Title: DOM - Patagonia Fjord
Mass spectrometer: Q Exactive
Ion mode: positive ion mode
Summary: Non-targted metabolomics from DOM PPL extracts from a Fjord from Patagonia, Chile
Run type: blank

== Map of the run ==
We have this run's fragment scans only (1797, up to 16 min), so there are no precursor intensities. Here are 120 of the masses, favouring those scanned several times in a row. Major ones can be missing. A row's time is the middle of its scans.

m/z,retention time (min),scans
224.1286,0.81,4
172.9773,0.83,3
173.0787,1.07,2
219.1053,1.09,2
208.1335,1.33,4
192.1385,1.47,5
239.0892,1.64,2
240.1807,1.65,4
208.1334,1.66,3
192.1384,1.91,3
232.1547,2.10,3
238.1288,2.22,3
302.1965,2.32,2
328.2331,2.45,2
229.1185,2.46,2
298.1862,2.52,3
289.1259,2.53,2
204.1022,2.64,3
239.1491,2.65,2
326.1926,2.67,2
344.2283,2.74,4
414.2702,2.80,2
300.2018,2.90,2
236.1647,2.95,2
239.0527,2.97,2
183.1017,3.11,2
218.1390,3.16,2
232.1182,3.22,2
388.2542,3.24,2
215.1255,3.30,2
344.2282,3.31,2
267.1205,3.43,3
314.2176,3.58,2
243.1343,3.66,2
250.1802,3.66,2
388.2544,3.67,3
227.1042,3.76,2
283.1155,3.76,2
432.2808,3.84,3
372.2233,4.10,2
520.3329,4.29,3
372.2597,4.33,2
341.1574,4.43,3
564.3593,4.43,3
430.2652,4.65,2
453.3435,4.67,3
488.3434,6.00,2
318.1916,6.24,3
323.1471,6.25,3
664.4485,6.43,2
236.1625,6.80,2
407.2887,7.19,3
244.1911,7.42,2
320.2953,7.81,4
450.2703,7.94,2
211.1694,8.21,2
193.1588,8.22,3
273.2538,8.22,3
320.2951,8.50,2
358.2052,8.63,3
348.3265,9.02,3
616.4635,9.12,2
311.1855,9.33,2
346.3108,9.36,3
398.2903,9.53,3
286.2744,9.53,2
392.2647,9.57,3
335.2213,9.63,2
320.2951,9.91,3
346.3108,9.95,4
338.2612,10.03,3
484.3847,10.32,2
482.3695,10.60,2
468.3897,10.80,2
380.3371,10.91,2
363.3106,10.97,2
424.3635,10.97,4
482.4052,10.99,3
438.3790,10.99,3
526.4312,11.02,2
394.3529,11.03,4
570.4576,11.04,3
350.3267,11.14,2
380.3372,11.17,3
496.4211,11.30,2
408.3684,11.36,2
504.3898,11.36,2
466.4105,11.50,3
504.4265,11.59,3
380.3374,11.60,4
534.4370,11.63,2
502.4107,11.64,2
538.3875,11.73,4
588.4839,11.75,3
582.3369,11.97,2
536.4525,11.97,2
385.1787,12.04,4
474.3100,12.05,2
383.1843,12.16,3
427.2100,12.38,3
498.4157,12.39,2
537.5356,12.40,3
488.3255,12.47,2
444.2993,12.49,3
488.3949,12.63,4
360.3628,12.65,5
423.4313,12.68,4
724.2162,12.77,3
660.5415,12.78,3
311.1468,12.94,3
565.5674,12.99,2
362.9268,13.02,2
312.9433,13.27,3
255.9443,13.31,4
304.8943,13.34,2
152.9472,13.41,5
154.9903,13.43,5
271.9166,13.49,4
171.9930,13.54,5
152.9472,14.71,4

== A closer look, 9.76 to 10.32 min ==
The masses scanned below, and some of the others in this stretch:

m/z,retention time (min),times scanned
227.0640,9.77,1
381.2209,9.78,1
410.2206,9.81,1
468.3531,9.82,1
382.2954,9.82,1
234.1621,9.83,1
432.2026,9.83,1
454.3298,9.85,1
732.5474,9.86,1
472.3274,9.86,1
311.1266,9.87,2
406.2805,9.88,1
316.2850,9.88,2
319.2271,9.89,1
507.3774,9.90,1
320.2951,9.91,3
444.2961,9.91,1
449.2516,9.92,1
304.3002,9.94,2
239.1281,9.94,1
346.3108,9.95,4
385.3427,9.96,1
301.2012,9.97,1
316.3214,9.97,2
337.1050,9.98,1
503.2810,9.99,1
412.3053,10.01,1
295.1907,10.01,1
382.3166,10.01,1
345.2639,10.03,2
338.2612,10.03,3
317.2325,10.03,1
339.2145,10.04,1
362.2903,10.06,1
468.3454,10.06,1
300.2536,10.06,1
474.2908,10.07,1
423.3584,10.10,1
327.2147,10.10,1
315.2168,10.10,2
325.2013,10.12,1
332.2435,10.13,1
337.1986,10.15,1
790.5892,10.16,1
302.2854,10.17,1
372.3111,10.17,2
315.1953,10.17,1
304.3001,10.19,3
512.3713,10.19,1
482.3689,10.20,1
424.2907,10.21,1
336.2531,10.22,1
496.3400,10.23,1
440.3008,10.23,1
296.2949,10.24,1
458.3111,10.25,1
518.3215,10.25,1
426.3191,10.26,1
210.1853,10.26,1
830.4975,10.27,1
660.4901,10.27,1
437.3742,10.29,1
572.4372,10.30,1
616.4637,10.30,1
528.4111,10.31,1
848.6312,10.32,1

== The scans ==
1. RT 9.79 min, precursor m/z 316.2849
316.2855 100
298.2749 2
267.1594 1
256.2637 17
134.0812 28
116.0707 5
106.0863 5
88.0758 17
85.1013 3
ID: C18H38NO3+; most likely C18H37NO3 as [M+H]+. No structure assigned.
Annotated peaks:
- 85.1013 = C6H13+
- 88.0758 = C4H10NO+
- 106.0863 = C4H12NO2+
- 116.0707 = C5H10NO2+
- 134.0812 = C5H12NO3+
- 256.2637 = C16H34NO+
- 298.2749 = C18H36NO2+
- 316.2855 = C18H38NO3+ (precursor)

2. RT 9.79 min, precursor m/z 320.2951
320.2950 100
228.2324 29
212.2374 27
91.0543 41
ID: C21H38NO+; most likely C21H38NO as [M]+. No structure assigned. Class: Benzene and substituted derivatives.
Annotated peaks:
- 91.0543 = C7H7+
- 212.2374 = C14H30N+
- 228.2324 = C14H30NO+
- 320.2950 = C21H38NO+ (precursor)

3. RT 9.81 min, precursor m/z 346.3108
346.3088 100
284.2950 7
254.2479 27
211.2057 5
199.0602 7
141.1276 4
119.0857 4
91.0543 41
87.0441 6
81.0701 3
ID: Tentatively CC(=O)CCCCCCCCCCCC[N+](C)(C)Cc1ccccc1 or a related isomer (C23H40NO, [M]+).
Annotated peaks:
- 81.0701 = C6H9+
- 91.0543 = C7H7+
- 119.0857 = C9H11+
- 141.1276 = C9H17O+
- 211.2057 = C14H27O+
- 254.2479 = C16H32NO+
- 346.3088 = C23H40NO+ (precursor)

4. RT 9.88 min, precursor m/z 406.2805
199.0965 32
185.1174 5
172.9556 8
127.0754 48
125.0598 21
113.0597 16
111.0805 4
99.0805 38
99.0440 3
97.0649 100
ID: Ion formula probably C20H40NO7+.
Annotated peaks:
- 97.0649 = C6H9O+
- 99.0805 = C6H11O+
- 111.0805 = C7H11O+
- 113.0597 = C6H9O2+
- 125.0598 = C7H9O2+
- 127.0754 = C7H11O2+
- 185.1174 = C10H17O3+
- 199.0965 = C10H15O4+

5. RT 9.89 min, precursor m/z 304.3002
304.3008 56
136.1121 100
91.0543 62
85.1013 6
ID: Composition C21H38N+; not identified further. Class: Benzene and substituted derivatives.
Annotated peaks:
- 85.1013 = C6H13+
- 91.0543 = C7H7+
- 136.1121 = C9H14N+
- 304.3008 = C21H38N+ (precursor)

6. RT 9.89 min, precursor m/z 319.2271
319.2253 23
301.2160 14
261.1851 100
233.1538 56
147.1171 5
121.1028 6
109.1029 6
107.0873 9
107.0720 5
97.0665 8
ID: Composition C20H31O3+; not identified further.
Annotated peaks:
- 147.1171 = C11H15+
- 233.1538 = C15H21O2+
- 261.1851 = C17H25O2+
- 301.2160 = C20H29O2+
- 319.2253 = C20H31O3+ (precursor)

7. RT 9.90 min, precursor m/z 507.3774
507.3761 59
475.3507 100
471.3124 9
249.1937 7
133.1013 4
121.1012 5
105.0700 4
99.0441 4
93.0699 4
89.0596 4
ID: C27H52N2NaO5+; most likely C27H52N2O5 as [M+Na]+. No structure assigned.
Annotated peaks:
- 121.1012 = C9H13+
- 133.1013 = C10H13+
- 249.1937 = C13H26N2NaO+
- 475.3507 = C26H48N2NaO4+
- 507.3761 = C27H52N2NaO5+ (precursor)

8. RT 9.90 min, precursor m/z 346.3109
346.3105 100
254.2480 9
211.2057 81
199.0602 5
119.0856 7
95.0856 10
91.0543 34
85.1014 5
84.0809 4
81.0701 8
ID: Composition C23H40NO+; not identified further. Class: Benzene and substituted derivatives.
Possible structures for C23H40NO [M]+ (probability):
- 12% CCCCCCCCCC(=O)CCCC[N+](C)(C)Cc1ccccc1 (in silico)
- 88% none of these
Annotated peaks:
- 81.0701 = C6H9+
- 84.0809 = C5H10N+
- 85.1014 = C6H13+
- 91.0543 = C7H7+
- 95.0856 = C7H11+
- 119.0856 = C9H11+
- 211.2057 = C14H27O+
- 254.2480 = C16H32NO+
- 346.3105 = C23H40NO+ (precursor)

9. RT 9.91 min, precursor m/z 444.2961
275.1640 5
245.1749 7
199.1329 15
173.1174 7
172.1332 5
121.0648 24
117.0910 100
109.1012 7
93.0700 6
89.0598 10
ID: Ion formula probably C23H42NO7+. This spectrum alone may not be enough to confirm it.
Annotated peaks:
- 89.0598 = C4H9O2+
- 93.0700 = C7H9+
- 109.1012 = C8H13+
- 117.0910 = C6H13O2+
- 121.0648 = C8H9O+
- 172.1332 = C9H18NO2+
- 173.1174 = C9H17O3+
- 199.1329 = C11H19O3+
- 245.1749 = C13H25O4+

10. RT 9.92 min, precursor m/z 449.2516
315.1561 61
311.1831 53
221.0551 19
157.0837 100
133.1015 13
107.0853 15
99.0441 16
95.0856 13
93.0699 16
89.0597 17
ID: Fragments with one fitting formula: 133.1015 C10H13+, 107.0853 C8H11+, 99.0441 C5H7O2+, 95.0856 C7H11+, 93.0699 C7H9+, 89.0597 C4H9O2+. Candidate ion formulas, none certain: C23H38NaO7+, score 0.14.

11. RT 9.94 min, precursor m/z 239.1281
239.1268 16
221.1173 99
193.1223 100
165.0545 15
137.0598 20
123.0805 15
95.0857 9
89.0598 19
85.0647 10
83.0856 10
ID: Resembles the [M+H-H2O]+ spectrum of 5-(6-Methyl-6-hydroxyheptyl)furan-2(5H)-one (CC(C)(O)CCCCCC1C=CC(=O)O1, m/z 195.1380); the precursor differs by +CO2. That gives C13H19O4+. The scaffold is a hypothesis.
Annotated peaks:
- 83.0856 = C6H11+
- 89.0598 = C4H9O2+
- 95.0857 = C7H11+
- 137.0598 = C8H9O2+
- 165.0545 = C9H9O3+
- 193.1223 = C12H17O2+
- 221.1173 = C13H17O3+
- 239.1268 = C13H19O4+ (precursor)

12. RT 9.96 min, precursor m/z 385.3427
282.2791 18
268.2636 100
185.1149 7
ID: C22H45N2O3+; most likely C22H45N2O3 as [M]+. No structure assigned. Class: Carboxylic acids and derivatives.
Possible structures for C22H45N2O3 [M]+ (probability):
- 39% CCCCCCCCCCCCCC(=O)NCCC[N+](C)(C)CC(=O)OC
- 61% none of these
Annotated peaks:
- 268.2636 = C17H34NO+
- 282.2791 = C18H36NO+

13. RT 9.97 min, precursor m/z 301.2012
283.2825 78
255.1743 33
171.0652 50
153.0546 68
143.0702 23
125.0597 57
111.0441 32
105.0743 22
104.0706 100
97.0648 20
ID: Ion formula probably C16H29O5+. This ion alone may not settle the call.
Annotated peaks:
- 97.0648 = C6H9O+
- 111.0441 = C6H7O2+
- 125.0597 = C7H9O2+
- 143.0702 = C7H11O3+
- 153.0546 = C8H9O3+
- 171.0652 = C8H11O4+

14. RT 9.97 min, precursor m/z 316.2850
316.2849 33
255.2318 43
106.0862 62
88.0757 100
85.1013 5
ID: [M+H]+ of C18H37NO3; probably N,N-bis(2-hydroxyethyl)tetradecanamide, CCCCCCCCCCCCCC(=O)N(CCO)CCO or a near isomer. Class: Fatty Acyls.
Annotated peaks:
- 85.1013 = C6H13+
- 88.0757 = C4H10NO+
- 106.0862 = C4H12NO2+
- 255.2318 = C16H31O2+
- 316.2849 = C18H38NO3+ (precursor)

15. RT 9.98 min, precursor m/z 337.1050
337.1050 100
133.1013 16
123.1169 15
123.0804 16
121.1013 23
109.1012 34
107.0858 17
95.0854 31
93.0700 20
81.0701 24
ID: C18H18NaO5+; most likely C18H18O5 as [M+Na]+. No structure assigned.
Annotated peaks:
- 81.0701 = C6H9+
- 93.0700 = C7H9+
- 95.0854 = C7H11+
- 107.0858 = C8H11+
- 109.1012 = C8H13+
- 121.1013 = C9H13+
- 123.0804 = C8H11O+
- 133.1013 = C10H13+
- 337.1050 = C18H18NaO5+ (precursor)

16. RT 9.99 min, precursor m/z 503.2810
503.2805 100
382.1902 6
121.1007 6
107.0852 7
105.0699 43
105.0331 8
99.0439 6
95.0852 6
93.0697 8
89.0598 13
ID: Fragments with one fitting formula: 121.1007 C9H13+, 107.0852 C8H11+, 105.0699 C8H9+, 99.0439 C5H7O2+, 95.0852 C7H11+, 93.0697 C7H9+, 89.0598 C4H9O2+.

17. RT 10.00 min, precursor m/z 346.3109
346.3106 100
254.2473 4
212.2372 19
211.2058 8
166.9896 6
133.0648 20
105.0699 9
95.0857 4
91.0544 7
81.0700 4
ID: Ion formula probably C23H40NO+.
Annotated peaks:
- 81.0700 = C6H9+
- 91.0544 = C7H7+
- 95.0857 = C7H11+
- 105.0699 = C8H9+
- 133.0648 = C9H9O+
- 211.2058 = C14H27O+
- 212.2372 = C14H30N+
- 254.2473 = C16H32NO+
- 346.3106 = C23H40NO+ (precursor)

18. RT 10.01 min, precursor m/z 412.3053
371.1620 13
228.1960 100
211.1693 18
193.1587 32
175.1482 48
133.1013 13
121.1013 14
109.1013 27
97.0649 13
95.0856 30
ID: Ion formula probably C23H42NO5+.
Annotated peaks:
- 95.0856 = C7H11+
- 97.0649 = C6H9O+
- 109.1013 = C8H13+
- 121.1013 = C9H13+
- 133.1013 = C10H13+
- 175.1482 = C13H19+
- 193.1587 = C13H21O+
- 211.1693 = C13H23O2+
- 228.1960 = C13H26NO2+

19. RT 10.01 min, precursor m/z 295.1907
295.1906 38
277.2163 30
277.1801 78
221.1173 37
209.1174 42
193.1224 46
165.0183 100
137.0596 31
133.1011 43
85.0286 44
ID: C17H27O4+; most likely C17H26O4 as [M+H]+. No structure assigned.
Annotated peaks:
- 85.0286 = C4H5O2+
- 133.1011 = C10H13+
- 137.0596 = C8H9O2+
- 193.1224 = C12H17O2+
- 209.1174 = C12H17O3+
- 221.1173 = C13H17O3+
- 277.1801 = C17H25O3+
- 295.1906 = C17H27O4+ (precursor)

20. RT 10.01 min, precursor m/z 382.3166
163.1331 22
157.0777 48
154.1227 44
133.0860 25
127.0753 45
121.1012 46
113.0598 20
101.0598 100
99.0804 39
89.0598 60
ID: Composition C19H44NO6+; not identified further. Class: Organooxygen compounds. This scan alone may not settle the call.
Annotated peaks:
- 89.0598 = C4H9O2+
- 99.0804 = C6H11O+
- 101.0598 = C5H9O2+
- 113.0598 = C6H9O2+
- 121.1012 = C9H13+
- 127.0753 = C7H11O2+
- 133.0860 = C6H13O3+
- 154.1227 = C9H16NO+
- 163.1331 = C8H19O3+

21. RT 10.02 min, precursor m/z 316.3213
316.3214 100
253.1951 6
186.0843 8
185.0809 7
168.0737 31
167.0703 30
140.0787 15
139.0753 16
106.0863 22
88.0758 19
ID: Composition C19H42NO2+; not identified further. This scan alone may not settle the call.

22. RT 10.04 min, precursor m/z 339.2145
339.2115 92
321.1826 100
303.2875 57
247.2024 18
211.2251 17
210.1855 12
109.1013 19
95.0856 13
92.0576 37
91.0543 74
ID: Composition C17H32NaO5+; not identified further. This ion alone may not settle the call.

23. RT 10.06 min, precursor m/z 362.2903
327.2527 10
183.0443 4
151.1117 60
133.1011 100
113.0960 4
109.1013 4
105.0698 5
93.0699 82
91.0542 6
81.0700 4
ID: C19H40NO5+; most likely C19H36O5 as [M+NH4]+. No structure assigned.
Annotated peaks:
- 81.0700 = C6H9+
- 91.0542 = C7H7+
- 93.0699 = C7H9+
- 105.0698 = C8H9+
- 133.1011 = C10H13+
- 151.1117 = C10H15O+
- 327.2527 = C19H35O4+

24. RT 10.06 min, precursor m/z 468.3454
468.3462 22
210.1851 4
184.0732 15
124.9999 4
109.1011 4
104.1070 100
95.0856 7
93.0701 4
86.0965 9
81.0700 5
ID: Probably LPC O-15:0, C23H50NO6P, as [M+H]+.
Annotated peaks:
- 81.0700 = C6H9+
- 86.0965 = C5H12N+
- 93.0701 = C7H9+
- 95.0856 = C7H11+
- 104.1070 = C5H14NO+
- 109.1011 = C8H13+
- 124.9999 = C2H6O4P+
- 184.0732 = C5H15NO4P+
- 210.1851 = C13H24NO+
- 468.3462 = C23H51NO6P+ (precursor)

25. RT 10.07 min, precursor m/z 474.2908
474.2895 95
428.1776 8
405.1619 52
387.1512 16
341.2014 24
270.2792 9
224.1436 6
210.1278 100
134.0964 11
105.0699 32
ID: Ion formula probably C20H44NO11+. This spectrum alone may not be enough to confirm it.
Annotated peaks:
- 105.0699 = C8H9+
- 210.1278 = C15H16N+
- 224.1436 = C16H18N+
- 270.2792 = C17H36NO+
- 474.2895 = C20H44NO11+ (precursor)

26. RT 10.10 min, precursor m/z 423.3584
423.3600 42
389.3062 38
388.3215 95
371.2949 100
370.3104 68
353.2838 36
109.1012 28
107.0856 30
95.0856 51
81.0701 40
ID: Neutral losses: H2O + NH3 to 388.3215. Candidate ion formulas, none certain: C25H47N2O3+, score 0.96. The first would be C25H46N2O3 as [M+H]+. Assuming C25H47N2O3+: peaks explained: 388.3215 C25H42NO2+, 370.3104 C25H40NO+, 109.1012 C8H13+, 107.0856 C8H11+, 95.0856 C7H11+, 81.0701 C6H9+.

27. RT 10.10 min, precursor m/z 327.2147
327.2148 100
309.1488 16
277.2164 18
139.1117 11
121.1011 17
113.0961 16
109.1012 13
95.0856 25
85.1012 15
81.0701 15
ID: Fragments with one fitting formula: 139.1117 C9H15O+, 121.1011 C9H13+, 113.0961 C7H13O+, 109.1012 C8H13+, 95.0856 C7H11+, 85.1012 C6H13+, 81.0701 C6H9+.

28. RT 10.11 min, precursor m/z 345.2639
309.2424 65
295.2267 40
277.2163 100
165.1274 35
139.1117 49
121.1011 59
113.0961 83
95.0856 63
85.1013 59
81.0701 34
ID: A weak lead: FA 18:1;O3 methyl ester, C19H36O5, [M+H]+.
Annotated peaks:
- 81.0701 = C6H9+
- 85.1013 = C6H13+
- 95.0856 = C7H11+
- 113.0961 = C7H13O+
- 121.1011 = C9H13+
- 139.1117 = C9H15O+
- 165.1274 = C11H17O+
- 277.2163 = C18H29O2+
- 295.2267 = C18H31O3+
- 309.2424 = C19H33O3+

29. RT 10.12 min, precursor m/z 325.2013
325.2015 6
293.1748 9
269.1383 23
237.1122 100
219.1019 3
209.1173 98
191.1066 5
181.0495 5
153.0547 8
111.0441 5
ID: C18H29O5+; most likely C18H28O5 as [M+H]+. No structure assigned.
Annotated peaks:
- 111.0441 = C6H7O2+
- 153.0547 = C8H9O3+
- 181.0495 = C9H9O4+
- 191.1066 = C12H15O2+
- 209.1173 = C12H17O3+
- 237.1122 = C13H17O4+
- 269.1383 = C14H21O5+
- 293.1748 = C17H25O4+
- 325.2015 = C18H29O5+ (precursor)

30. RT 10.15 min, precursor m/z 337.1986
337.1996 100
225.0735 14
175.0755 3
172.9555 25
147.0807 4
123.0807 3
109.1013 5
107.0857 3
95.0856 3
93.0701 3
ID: C17H30NaO5+; most likely C17H30O5 as [M+Na]+. No structure assigned. This ion alone may not settle the call.
Annotated peaks:
- 93.0701 = C7H9+
- 95.0856 = C7H11+
- 107.0857 = C8H11+
- 109.1013 = C8H13+
- 123.0807 = C8H11O+
- 147.0807 = C10H11O+
- 175.0755 = C11H11O2+
- 225.0735 = C9H14NaO5+
- 337.1996 = C17H30NaO5+ (precursor)

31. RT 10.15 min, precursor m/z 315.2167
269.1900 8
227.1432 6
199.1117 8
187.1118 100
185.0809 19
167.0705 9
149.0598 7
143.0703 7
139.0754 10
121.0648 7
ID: Elutes with scan 30, and together they fit one molecule, C17H30O5, as [M+Na]+ there and [M+H]+ here. The ion is then C17H31O5+.

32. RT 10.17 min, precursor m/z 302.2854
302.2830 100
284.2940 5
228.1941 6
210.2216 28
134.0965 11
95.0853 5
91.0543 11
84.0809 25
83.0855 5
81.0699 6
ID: C21H36N+; most likely C21H36N as [M]+. No structure assigned.
Annotated peaks:
- 81.0699 = C6H9+
- 83.0855 = C6H11+
- 84.0809 = C5H10N+
- 91.0543 = C7H7+
- 95.0853 = C7H11+
- 134.0965 = C9H12N+
- 210.2216 = C14H28N+
- 302.2830 = C21H36N+ (precursor)

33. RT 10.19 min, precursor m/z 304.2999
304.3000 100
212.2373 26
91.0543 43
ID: [M]+ of C21H38N: Benzododecinium, CCCCCCCCCCCC[N+](C)(C)Cc1ccccc1, or an isomer much like it. Class: Benzene and substituted derivatives.
Annotated peaks:
- 91.0543 = C7H7+
- 212.2373 = C14H30N+
- 304.3000 = C21H38N+ (precursor)

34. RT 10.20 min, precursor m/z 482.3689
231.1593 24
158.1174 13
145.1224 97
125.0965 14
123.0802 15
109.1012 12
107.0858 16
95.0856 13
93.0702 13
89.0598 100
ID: C24H52NO8+; most likely C24H48O8 as [M+NH4]+. No structure assigned.
Annotated peaks:
- 89.0598 = C4H9O2+
- 93.0702 = C7H9+
- 95.0856 = C7H11+
- 107.0858 = C8H11+
- 109.1012 = C8H13+
- 123.0802 = C8H11O+
- 125.0965 = C8H13O+
- 145.1224 = C8H17O2+
- 158.1174 = C8H16NO2+
- 231.1593 = C12H23O4+

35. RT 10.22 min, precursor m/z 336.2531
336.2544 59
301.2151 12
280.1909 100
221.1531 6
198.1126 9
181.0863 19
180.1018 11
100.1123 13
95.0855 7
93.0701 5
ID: Composition C20H34NO3+; not identified further.
Annotated peaks:
- 93.0701 = C7H9+
- 95.0855 = C7H11+
- 100.1123 = C6H14N+
- 180.1018 = C10H14NO2+
- 181.0863 = C10H13O3+
- 198.1126 = C10H16NO3+
- 221.1531 = C14H21O2+
- 280.1909 = C16H26NO3+
- 301.2151 = C20H29O2+
- 336.2544 = C20H34NO3+ (precursor)

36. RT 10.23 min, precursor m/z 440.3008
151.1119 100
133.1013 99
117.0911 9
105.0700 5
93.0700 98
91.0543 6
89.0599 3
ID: Ion formula probably C24H42NO6+.
Annotated peaks:
- 91.0543 = C7H7+
- 93.0700 = C7H9+
- 105.0700 = C8H9+
- 117.0911 = C6H13O2+
- 133.1013 = C10H13+
- 151.1119 = C10H15O+

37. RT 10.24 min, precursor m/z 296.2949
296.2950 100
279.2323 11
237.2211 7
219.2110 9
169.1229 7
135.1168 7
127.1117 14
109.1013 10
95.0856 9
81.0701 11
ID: Ion formula probably C19H38NO+. This scan alone may not settle the call.
Annotated peaks:
- 81.0701 = C6H9+
- 95.0856 = C7H11+
- 109.1013 = C8H13+
- 127.1117 = C8H15O+
- 135.1168 = C10H15+
- 219.2110 = C16H27+
- 237.2211 = C16H29O+
- 296.2950 = C19H38NO+ (precursor)

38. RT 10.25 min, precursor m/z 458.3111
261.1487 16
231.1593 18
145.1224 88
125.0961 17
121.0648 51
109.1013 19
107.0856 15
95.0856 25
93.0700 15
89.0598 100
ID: C24H44NO7+; most likely C24H40O7 as [M+NH4]+. No structure assigned.
Possible structures for C24H40O7 [M+NH4]+ (probability):
- 10% CCCCOCCOCCOC(=O)CCCCCCC(O)OCCOc1ccccc1 (in silico)
- 90% none of these
Annotated peaks:
- 93.0700 = C7H9+
- 95.0856 = C7H11+
- 107.0856 = C8H11+
- 109.1013 = C8H13+
- 121.0648 = C8H9O+
- 125.0961 = C8H13O+
- 145.1224 = C8H17O2+
- 231.1593 = C12H23O4+

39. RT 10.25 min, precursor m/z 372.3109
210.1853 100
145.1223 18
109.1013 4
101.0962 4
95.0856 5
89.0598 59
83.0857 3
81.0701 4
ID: Composition C21H42NO4+; not identified further.
Annotated peaks:
- 95.0856 = C7H11+
- 101.0962 = C6H13O+
- 145.1223 = C8H17O2+
- 210.1853 = C13H24NO+

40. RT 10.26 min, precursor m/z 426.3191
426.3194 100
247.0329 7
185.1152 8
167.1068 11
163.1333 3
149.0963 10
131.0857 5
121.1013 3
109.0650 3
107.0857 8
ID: Fragments with one fitting formula: 163.1333 C8H19O3+, 149.0963 C10H13O+, 131.0857 C10H11+, 121.1013 C9H13+, 109.0650 C7H9O+, 107.0857 C8H11+.

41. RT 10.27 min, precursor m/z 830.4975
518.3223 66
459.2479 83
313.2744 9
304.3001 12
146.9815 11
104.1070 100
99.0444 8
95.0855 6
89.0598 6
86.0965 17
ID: Fragments with one fitting formula: 104.1070 C5H14NO+, 99.0444 C5H7O2+, 95.0855 C7H11+, 89.0598 C4H9O2+, 86.0965 C5H12N+.

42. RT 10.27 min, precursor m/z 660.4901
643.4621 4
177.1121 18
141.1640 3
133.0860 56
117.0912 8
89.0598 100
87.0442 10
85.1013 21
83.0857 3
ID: Tentatively CCCCCCCCCCOCCOCCOCCOCCOCCOCCOCCOCCOCCOCCOCCO or a related isomer (C32H66O12, [M+NH4]+). Class: Organooxygen compounds.
Annotated peaks:
- 85.1013 = C6H13+
- 87.0442 = C4H7O2+
- 89.0598 = C4H9O2+
- 117.0912 = C6H13O2+
- 133.0860 = C6H13O3+
- 177.1121 = C8H17O4+

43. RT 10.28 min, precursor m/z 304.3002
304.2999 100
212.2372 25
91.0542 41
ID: [M]+ of C21H38N: Benzododecinium, CCCCCCCCCCCC[N+](C)(C)Cc1ccccc1, or an isomer much like it. Class: Benzene and substituted derivatives.
Annotated peaks:
- 91.0542 = C7H7+
- 212.2372 = C14H30N+
- 304.2999 = C21H38N+ (precursor)

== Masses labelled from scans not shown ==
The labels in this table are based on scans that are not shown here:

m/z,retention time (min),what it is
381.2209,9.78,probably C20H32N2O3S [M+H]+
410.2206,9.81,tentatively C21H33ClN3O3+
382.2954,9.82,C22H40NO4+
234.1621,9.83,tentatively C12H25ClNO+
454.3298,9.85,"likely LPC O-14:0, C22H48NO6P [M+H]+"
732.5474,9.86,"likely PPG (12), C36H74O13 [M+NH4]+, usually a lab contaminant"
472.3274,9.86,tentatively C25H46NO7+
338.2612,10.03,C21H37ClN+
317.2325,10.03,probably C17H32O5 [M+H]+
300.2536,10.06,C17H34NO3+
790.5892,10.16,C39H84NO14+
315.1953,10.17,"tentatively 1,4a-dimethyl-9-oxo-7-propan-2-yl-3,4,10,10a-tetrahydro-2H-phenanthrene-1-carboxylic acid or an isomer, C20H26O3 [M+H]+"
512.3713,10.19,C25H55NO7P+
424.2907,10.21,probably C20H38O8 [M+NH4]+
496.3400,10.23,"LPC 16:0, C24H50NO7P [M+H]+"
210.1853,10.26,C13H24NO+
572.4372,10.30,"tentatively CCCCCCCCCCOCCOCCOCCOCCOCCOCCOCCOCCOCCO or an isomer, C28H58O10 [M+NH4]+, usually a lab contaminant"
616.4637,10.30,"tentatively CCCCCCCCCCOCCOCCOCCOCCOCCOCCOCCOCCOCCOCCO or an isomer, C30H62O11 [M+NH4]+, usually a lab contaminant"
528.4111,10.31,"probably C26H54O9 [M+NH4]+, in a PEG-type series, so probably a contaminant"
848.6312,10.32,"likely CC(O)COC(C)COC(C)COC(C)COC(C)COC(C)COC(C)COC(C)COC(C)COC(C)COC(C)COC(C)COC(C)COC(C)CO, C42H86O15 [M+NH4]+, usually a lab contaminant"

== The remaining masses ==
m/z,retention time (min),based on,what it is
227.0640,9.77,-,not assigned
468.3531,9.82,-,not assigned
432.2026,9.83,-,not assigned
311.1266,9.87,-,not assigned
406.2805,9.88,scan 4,tentatively C20H40NO7+
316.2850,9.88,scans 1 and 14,"likely N,N-bis(2-hydroxyethyl)tetradecanamide or an isomer, C18H37NO3 [M+H]+, usually a lab contaminant"
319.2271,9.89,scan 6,C20H31O3+
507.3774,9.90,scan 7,probably C27H52N2O5 [M+Na]+
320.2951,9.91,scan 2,probably C21H38NO [M]+
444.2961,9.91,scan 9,tentatively C23H42NO7+
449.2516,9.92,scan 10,not assigned
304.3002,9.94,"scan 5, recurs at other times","C21H38N+ (perhaps background, or a peak's tail)"
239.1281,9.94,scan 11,C13H19O4+
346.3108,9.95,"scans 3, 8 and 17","tentatively CC(=O)CCCCCCCCCCCC[N+](C)(C)Cc1ccccc1 or an isomer, C23H40NO [M]+, usually a lab contaminant"
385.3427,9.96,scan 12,probably C22H45N2O3 [M]+
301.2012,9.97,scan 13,tentatively C16H29O5+
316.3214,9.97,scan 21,probably C19H42NO2+
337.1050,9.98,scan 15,probably C18H18O5 [M+Na]+
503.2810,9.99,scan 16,not assigned
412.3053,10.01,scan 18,tentatively C23H42NO5+
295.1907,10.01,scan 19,probably C17H26O4 [M+H]+
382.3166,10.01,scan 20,probably C19H44NO6+
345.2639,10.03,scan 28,"tentatively FA 18:1;O3 methyl ester, C19H36O5 [M+H]+"
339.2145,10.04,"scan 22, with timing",probably [M+Na]+ of the molecule that gives 317.2325 (C17H32O5)
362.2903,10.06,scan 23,probably C19H36O5 [M+NH4]+
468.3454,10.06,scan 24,"likely LPC O-15:0, C23H50NO6P [M+H]+"
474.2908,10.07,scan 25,tentatively C20H44NO11+
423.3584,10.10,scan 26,not assigned
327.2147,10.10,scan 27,not assigned
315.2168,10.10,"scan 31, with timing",probably [M+H]+ of the molecule that gives 337.1986 (C17H30O5)
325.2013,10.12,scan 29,probably C18H28O5 [M+H]+
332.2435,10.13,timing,probably [M+NH4]+ of the molecule that gives 337.1986 (C17H30O5)
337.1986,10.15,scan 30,probably C17H30O5 [M+Na]+
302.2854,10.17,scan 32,probably C21H36N [M]+
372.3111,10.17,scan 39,C21H42NO4+
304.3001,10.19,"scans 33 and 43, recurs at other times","Benzododecinium or an isomer, C21H38N [M]+, usually a lab contaminant (perhaps background, or a peak's tail)"
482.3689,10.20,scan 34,probably C24H48O8 [M+NH4]+
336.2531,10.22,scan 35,C20H34NO3+
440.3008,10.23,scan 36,tentatively C24H42NO6+
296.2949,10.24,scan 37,tentatively C19H38NO+
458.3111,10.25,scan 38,probably C24H40O7 [M+NH4]+
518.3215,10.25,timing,probably [M+Na]+ of the molecule that gives 496.3400 (LPC 16:0)
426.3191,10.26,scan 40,not assigned
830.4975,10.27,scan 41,not assigned
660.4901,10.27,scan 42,"tentatively CCCCCCCCCCOCCOCCOCCOCCOCCOCCOCCOCCOCCOCCOCCO or an isomer, C32H66O12 [M+NH4]+, usually a lab contaminant"
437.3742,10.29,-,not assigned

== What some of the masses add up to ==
- At 10.03 min, 2 masses probably come from one molecule, C17H32O5: 317.2325 [M+H]+ and 339.2145 [M+Na]+.
- At 10.15 min, 3 masses probably come from one molecule, C17H30O5: 337.1986 [M+Na]+, 315.2168 [M+H]+ and 332.2435 [M+NH4]+.
- At 10.23 min, 2 masses probably come from one molecule, LPC 16:0 (C24H50NO7P): 496.3400 [M+H]+ and 518.3215 [M+Na]+.